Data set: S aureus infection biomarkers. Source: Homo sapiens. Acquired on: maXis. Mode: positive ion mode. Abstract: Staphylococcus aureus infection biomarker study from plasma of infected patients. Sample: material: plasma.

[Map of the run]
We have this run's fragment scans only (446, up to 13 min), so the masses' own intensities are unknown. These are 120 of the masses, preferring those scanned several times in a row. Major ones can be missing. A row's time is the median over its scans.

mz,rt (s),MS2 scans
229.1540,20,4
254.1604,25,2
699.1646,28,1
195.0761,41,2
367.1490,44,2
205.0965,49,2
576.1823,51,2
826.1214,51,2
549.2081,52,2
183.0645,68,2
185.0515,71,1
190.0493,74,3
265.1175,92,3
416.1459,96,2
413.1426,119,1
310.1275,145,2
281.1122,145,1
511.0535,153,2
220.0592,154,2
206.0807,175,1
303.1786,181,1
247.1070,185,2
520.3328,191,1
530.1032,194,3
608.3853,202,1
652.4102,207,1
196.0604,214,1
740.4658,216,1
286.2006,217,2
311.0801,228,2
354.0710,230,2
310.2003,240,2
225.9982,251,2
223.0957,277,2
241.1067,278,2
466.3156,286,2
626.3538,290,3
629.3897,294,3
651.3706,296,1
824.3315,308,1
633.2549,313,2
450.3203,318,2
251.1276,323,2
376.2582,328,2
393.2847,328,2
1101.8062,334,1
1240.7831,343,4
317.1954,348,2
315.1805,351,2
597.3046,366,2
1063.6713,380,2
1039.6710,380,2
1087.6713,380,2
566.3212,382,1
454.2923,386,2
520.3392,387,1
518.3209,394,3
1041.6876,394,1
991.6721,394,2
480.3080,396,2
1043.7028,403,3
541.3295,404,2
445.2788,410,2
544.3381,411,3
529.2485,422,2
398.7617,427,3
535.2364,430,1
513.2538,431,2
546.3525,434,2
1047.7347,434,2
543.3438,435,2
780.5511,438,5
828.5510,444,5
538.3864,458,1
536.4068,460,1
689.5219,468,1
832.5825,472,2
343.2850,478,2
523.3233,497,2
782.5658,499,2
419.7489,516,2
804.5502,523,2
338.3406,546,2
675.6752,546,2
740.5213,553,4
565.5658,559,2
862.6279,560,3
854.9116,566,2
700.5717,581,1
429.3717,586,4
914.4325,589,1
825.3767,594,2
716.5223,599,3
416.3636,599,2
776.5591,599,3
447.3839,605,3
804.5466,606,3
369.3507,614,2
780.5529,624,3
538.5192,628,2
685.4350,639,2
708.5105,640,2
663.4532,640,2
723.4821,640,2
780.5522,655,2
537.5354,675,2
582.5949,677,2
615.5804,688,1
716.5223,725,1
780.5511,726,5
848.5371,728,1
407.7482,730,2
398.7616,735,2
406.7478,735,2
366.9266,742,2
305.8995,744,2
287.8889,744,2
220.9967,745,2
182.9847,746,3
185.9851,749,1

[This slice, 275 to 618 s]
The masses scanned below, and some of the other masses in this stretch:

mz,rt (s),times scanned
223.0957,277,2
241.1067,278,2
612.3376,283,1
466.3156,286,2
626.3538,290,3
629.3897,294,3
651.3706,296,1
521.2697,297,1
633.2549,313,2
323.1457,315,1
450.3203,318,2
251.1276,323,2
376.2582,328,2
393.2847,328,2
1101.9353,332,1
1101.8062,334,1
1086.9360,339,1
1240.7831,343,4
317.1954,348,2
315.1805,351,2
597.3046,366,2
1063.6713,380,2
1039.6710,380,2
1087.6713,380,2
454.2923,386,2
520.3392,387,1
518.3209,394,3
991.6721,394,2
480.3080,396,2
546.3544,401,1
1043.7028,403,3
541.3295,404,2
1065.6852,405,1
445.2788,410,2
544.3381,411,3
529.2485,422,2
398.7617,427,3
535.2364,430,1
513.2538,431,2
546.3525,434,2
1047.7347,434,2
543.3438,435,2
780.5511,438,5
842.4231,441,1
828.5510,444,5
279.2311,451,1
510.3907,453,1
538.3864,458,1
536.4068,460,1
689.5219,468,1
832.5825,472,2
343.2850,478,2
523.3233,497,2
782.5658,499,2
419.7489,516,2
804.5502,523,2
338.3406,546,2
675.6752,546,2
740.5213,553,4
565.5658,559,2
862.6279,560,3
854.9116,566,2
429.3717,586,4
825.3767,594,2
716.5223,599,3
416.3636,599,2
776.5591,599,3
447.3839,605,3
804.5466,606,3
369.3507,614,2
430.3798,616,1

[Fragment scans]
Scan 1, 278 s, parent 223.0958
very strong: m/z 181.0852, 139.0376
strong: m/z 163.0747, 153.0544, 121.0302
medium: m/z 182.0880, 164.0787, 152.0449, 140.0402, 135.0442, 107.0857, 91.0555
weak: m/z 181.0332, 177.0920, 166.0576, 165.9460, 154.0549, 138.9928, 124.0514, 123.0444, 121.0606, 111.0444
Fragment formulas: 181.0852 C10H13O3+, 163.0747 C10H11O2+, 139.0376 C7H7O3+. The ion is C12H15O4+. Class: Fatty Acyls.

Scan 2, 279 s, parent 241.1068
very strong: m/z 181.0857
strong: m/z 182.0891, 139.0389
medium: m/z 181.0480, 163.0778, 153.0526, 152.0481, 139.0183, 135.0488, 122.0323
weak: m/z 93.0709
Tentative composition C12H17O5+. Another ion of the same compound would help confirm this.

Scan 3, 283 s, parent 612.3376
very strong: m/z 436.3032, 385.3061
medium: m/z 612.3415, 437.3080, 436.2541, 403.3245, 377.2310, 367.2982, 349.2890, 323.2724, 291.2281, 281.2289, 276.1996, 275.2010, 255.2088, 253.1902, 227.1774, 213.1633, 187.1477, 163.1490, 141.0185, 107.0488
Tentative composition C31H50NO11+.

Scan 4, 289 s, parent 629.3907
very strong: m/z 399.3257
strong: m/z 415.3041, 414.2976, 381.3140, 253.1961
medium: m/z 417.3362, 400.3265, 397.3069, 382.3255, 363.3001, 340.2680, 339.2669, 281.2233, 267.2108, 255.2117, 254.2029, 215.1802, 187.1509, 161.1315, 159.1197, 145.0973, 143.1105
Tentative composition C33H57O11+. This scan alone may not settle the call.

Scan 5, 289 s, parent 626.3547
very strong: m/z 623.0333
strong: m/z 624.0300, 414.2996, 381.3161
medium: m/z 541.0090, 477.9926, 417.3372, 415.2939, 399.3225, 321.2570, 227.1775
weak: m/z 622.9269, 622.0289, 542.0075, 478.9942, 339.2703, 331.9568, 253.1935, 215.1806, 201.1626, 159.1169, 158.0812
Tentative composition C32H52NO11+. Much of the strong signal is not assigned to this ion.

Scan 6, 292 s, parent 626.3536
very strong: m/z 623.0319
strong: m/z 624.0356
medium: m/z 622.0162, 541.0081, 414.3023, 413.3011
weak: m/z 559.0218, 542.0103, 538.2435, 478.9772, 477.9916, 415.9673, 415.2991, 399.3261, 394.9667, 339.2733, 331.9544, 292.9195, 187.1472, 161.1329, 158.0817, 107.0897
The ion is C32H52NO11+. Much of the strong signal is not assigned to this ion.

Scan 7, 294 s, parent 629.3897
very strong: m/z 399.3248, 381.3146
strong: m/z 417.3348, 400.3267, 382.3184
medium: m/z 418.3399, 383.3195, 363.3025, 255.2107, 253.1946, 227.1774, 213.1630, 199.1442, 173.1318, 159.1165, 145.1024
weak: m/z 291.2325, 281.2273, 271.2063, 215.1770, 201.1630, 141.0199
Peaks explained: 417.3348 C27H45O3+, 399.3248 C27H43O2+. Ion C33H57O11+, likely [M+H]+ of C33H56O11; structure open.

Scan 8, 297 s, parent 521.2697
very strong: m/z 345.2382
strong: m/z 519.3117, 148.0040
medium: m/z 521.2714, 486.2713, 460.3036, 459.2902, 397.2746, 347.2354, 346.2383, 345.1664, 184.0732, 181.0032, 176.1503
Tentative composition C26H42NaO9+.

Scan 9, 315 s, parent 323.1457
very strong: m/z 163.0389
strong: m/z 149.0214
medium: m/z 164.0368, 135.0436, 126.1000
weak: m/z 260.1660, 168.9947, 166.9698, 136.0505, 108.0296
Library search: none. Formula: undetermined.

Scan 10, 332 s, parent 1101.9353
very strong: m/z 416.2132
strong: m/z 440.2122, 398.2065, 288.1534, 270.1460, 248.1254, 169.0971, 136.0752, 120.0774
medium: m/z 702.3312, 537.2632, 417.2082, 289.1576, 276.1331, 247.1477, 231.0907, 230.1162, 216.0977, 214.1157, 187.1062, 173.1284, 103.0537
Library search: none. Formula: undetermined. Fragments with one fitting formula: 136.0752 C8H10NO+, 103.0537 C8H7+. Often a marker: 136.0752 (tyrosine immonium); isomers are possible.

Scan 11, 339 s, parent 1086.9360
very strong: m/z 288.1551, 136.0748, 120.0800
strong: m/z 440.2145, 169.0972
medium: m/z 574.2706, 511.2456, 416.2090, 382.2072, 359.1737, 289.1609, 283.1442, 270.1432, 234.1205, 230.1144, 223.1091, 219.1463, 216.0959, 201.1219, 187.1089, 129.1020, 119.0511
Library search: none. Formula: undetermined. Fragments with one fitting formula: 129.1020 C6H13N2O+, 120.0800 C8H10N+. Often a marker: 120.0800 (phenylalanine immonium); isomers are possible.

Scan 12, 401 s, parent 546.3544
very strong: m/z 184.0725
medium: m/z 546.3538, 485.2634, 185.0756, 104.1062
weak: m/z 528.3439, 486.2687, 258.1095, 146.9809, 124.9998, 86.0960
Likely the lipid LPC 20:3 (C28H52NO7P, [M+H]+).

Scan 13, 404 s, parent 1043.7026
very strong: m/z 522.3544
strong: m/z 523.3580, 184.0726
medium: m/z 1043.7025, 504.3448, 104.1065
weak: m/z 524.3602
Fragment formulas: 184.0726 C5H15NO4P+, 104.1065 C5H14NO+. The ion is C52H105N2O14P2+. Much of the strong signal is not assigned to this ion.

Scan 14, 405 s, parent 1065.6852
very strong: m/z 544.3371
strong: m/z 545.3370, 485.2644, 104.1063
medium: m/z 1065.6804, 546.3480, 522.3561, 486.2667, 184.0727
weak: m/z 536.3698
The ion is C52H104N2NaO14P2+. Much of the strong signal is not assigned to this ion.

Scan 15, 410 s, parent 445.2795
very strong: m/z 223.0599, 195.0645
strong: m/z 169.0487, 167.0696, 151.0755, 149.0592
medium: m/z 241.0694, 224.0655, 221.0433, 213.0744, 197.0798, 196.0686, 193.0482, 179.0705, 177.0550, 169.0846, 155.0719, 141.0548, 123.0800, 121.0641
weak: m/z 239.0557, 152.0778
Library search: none. Formula: undetermined. Fragments with one fitting formula: 151.0755 C9H11O2+, 141.0548 C7H9O3+, 123.0800 C8H11O+.

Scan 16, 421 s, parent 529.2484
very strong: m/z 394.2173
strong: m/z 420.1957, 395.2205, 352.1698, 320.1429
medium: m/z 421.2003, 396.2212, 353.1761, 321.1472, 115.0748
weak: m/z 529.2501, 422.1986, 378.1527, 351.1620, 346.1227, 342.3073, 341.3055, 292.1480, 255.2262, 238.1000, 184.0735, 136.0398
Assigned ions: 394.2173 C25H29FNO2+, 115.0748 C6H11O2+. Ion C32H34FN2O4+, likely [M+H]+ of C32H33FN2O4; structure open. Class: Pyrroles.
Ranked candidates for C32H33FN2O4 [M+H]+:
  0.11 COC(=O)CCCCn1c(-c2ccc(F)cc2)c(-c2ccccc2)c(C(=O)Nc2ccc(O)cc2)c1C(C)C (in silico)
  0.04 COC(=O)CCCCn1c(-c2ccc(F)cc2)c(-c2ccccc2)c(C(=O)Nc2ccccc2O)c1C(C)C (in silico)
  0.85 none of these

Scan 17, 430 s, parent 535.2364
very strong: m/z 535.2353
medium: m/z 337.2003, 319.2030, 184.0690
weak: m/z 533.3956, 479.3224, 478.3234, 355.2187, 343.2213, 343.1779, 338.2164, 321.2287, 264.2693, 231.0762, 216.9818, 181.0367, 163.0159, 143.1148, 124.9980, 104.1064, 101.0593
The ion is C32H33FN2NaO3+. Another ion of the same compound would help confirm this.

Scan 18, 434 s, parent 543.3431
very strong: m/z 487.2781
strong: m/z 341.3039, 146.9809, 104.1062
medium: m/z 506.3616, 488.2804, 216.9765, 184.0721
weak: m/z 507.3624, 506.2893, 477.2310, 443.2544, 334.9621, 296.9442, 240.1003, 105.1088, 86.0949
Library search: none. Formula: undetermined. Neutral losses: C4H8 to 487.2781. Fragments with one fitting formula: 104.1062 C5H14NO+. Often a marker: 104.1062 (choline); isomers are possible.

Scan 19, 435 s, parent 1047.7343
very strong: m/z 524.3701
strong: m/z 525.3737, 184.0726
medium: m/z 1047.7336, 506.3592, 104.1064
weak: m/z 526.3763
The ion is C52H109N2O14P2+. Much of the strong signal is not assigned to this ion.

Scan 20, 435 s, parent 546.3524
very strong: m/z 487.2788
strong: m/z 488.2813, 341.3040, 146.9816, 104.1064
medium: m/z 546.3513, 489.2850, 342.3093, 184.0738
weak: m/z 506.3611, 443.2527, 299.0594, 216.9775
C26H54NO7P, seen as [M+Na]+: LPC 18:0. Belongs to lysophosphatidylcholine.

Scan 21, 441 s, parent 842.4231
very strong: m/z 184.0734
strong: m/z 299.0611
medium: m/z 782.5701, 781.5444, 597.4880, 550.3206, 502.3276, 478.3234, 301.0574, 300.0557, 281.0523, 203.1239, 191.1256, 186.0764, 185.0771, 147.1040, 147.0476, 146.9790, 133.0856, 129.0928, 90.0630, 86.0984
Likely siloxane background ion. This scan alone may not settle the call.

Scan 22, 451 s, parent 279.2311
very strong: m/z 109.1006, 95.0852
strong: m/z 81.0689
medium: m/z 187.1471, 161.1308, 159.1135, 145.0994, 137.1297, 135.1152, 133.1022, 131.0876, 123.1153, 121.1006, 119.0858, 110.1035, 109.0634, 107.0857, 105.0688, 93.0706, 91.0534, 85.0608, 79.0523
Tentatively the lipid FA 18:3 (C18H30O2, [M+H]+). This scan alone may not settle the call.

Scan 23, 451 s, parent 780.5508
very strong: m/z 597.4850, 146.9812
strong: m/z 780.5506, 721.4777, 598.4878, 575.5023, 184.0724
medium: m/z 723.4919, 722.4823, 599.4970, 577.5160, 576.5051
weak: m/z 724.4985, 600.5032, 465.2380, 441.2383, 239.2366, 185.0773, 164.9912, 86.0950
Fragments: 721.4777 C39H71NaO8P+, 146.9812 C2H5NaO4P+. Ion C42H80NNaO8P+, likely [M+Na]+ of C42H80NO8P; structure open. Class: Glycerophospholipids.

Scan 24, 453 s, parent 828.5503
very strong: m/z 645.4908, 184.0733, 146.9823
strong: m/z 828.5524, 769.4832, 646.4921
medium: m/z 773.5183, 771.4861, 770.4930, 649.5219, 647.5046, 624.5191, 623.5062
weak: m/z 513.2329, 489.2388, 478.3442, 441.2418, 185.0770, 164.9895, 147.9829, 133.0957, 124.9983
Tentative composition C46H80NNaO8P+.

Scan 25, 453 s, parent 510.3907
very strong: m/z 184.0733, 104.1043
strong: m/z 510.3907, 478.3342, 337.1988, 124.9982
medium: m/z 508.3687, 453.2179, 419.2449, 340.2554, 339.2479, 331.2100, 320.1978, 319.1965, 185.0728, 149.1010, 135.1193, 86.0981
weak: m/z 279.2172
The ion is C26H57NO6P+. This scan alone may not settle the call.

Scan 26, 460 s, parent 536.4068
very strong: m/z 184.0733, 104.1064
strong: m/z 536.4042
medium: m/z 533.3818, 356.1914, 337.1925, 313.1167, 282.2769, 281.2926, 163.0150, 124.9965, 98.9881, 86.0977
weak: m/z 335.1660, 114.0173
Tentatively the lipid LPC O-20:1 (C28H58NO6P, [M+H]+).

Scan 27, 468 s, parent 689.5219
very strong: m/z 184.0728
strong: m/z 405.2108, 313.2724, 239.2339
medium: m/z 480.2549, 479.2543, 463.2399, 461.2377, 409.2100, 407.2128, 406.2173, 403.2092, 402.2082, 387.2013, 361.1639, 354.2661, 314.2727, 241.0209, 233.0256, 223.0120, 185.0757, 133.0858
Tentative composition C37H74N2O7P+. This scan alone may not settle the call.

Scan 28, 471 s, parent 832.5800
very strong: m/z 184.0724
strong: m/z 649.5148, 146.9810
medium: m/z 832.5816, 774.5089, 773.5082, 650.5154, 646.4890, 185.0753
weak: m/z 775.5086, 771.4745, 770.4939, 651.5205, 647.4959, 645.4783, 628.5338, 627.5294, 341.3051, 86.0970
Fragments: 773.5082 C43H75NaO8P+, 646.4890 C37H70NNaO4P+, 146.9810 C2H5NaO4P+. Tentative composition C46H84NNaO8P+. Class: Glycerophospholipids.

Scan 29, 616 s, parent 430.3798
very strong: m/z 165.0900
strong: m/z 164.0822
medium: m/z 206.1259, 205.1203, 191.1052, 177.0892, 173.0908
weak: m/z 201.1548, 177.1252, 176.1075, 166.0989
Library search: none. Ranked ion formulas (unconfirmed): C25H53NO2P+ 0.10. Fragments with one fitting formula: 173.0908 C7H13N2O3+.

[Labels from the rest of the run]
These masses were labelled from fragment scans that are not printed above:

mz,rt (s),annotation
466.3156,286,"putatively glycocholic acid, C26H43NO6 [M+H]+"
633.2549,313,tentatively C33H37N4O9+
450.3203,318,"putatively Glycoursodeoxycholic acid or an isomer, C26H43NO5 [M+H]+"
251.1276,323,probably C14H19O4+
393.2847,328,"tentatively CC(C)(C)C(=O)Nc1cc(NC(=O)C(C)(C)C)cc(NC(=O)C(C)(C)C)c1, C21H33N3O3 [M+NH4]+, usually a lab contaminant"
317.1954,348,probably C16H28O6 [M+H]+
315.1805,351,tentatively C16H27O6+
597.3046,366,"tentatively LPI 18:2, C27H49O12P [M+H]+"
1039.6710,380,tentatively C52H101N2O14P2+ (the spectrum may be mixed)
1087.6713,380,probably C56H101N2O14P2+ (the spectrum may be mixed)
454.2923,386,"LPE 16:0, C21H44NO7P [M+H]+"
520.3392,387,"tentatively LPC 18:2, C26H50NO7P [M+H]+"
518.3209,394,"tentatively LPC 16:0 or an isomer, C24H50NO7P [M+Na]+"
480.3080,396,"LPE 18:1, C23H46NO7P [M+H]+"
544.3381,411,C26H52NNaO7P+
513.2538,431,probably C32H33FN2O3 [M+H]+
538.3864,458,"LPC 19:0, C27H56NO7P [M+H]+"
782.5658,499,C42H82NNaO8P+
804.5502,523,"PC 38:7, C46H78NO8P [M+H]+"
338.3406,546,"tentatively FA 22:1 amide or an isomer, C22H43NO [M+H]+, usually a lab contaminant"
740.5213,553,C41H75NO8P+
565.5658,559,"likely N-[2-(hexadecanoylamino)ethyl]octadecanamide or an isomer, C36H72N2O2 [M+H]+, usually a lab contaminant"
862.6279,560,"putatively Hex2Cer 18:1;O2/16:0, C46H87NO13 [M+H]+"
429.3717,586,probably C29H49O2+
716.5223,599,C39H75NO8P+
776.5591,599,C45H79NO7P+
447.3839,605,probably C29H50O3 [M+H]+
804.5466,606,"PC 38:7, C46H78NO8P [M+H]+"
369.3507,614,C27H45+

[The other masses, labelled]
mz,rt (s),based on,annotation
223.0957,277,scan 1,C12H15O4+
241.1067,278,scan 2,tentatively C12H17O5+
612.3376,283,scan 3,tentatively C31H50NO11+
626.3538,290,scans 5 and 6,tentatively C32H52NO11+ (the spectrum may be mixed)
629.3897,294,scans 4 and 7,probably C33H56O11 [M+H]+
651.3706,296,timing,probably [M+Na]+ of the molecule that gives 629.3897 (C33H56O11)
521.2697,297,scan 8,tentatively C26H42NaO9+
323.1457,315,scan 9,unlabelled
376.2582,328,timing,"probably [M+H]+ of the molecule that gives 393.2847 (C21H33N3O3), usually a lab contaminant"
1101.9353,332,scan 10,unlabelled
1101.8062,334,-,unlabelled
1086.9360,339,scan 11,unlabelled
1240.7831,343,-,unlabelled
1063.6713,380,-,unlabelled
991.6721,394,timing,probably [2M+H]+ of the molecule that gives 518.3209 (tentatively LPC 16:0 or an isomer)
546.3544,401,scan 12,"likely LPC 20:3, C28H52NO7P [M+H]+"
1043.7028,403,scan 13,probably C52H105N2O14P2+ (the spectrum may be mixed)
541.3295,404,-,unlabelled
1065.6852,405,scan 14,probably C52H104N2NaO14P2+ (the spectrum may be mixed)
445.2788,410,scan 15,unlabelled
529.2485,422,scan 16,probably C32H33FN2O4 [M+H]+
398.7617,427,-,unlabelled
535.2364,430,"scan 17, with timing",probably [M+Na]+ of the molecule that gives 513.2538 (C32H33FN2O3)
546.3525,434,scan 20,"putatively LPC 18:0, C26H54NO7P [M+Na]+"
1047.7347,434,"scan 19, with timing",probably [2M+H]+ of the molecule that gives 546.3525 (putatively LPC 18:0)
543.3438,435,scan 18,unlabelled
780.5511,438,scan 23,probably C42H80NO8P [M+Na]+
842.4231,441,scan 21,probably a siloxane background ion
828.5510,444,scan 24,tentatively C46H80NNaO8P+
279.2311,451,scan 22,"tentatively FA 18:3, C18H30O2 [M+H]+"
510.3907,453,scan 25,probably C26H57NO6P+
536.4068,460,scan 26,"tentatively LPC O-20:1, C28H58NO6P [M+H]+"
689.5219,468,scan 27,tentatively C37H74N2O7P+
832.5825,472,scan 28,tentatively C46H84NNaO8P+
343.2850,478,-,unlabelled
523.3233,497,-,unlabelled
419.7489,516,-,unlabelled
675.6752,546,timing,"probably [2M+H]+ of the molecule that gives 338.3406 (tentatively FA 22:1 amide or an isomer), usually a lab contaminant"
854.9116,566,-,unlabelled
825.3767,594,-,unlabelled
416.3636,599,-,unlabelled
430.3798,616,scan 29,unlabelled

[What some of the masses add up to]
- At 294 s, 2 masses probably come from one molecule, C33H56O11: 629.3897 [M+H]+ and 651.3706 [M+Na]+.
- At 328 s, 2 masses probably come from one molecule, tentatively CC(C)(C)C(=O)Nc1cc(NC(=O)C(C)(C)C)cc(NC(=O)C(C)(C)C)c1 (C21H33N3O3), usually a lab contaminant: 393.2847 [M+NH4]+ and 376.2582 [M+H]+.
- At 394 s, 2 masses probably come from one molecule, tentatively LPC 16:0 or an isomer (C24H50NO7P): 518.3209 [M+Na]+ and 991.6721 [2M+H]+.
- At 431 s, 2 masses probably come from one molecule, C32H33FN2O3: 513.2538 [M+H]+ and 535.2364 [M+Na]+.
- At 434 s, 2 masses probably come from one molecule, putatively LPC 18:0 (C26H54NO7P): 546.3525 [M+Na]+ and 1047.7347 [2M+H]+.
- At 546 s, 2 masses probably come from one molecule, tentatively FA 22:1 amide or an isomer (C22H43NO), usually a lab contaminant: 338.3406 [M+H]+ and 675.6752 [2M+H]+.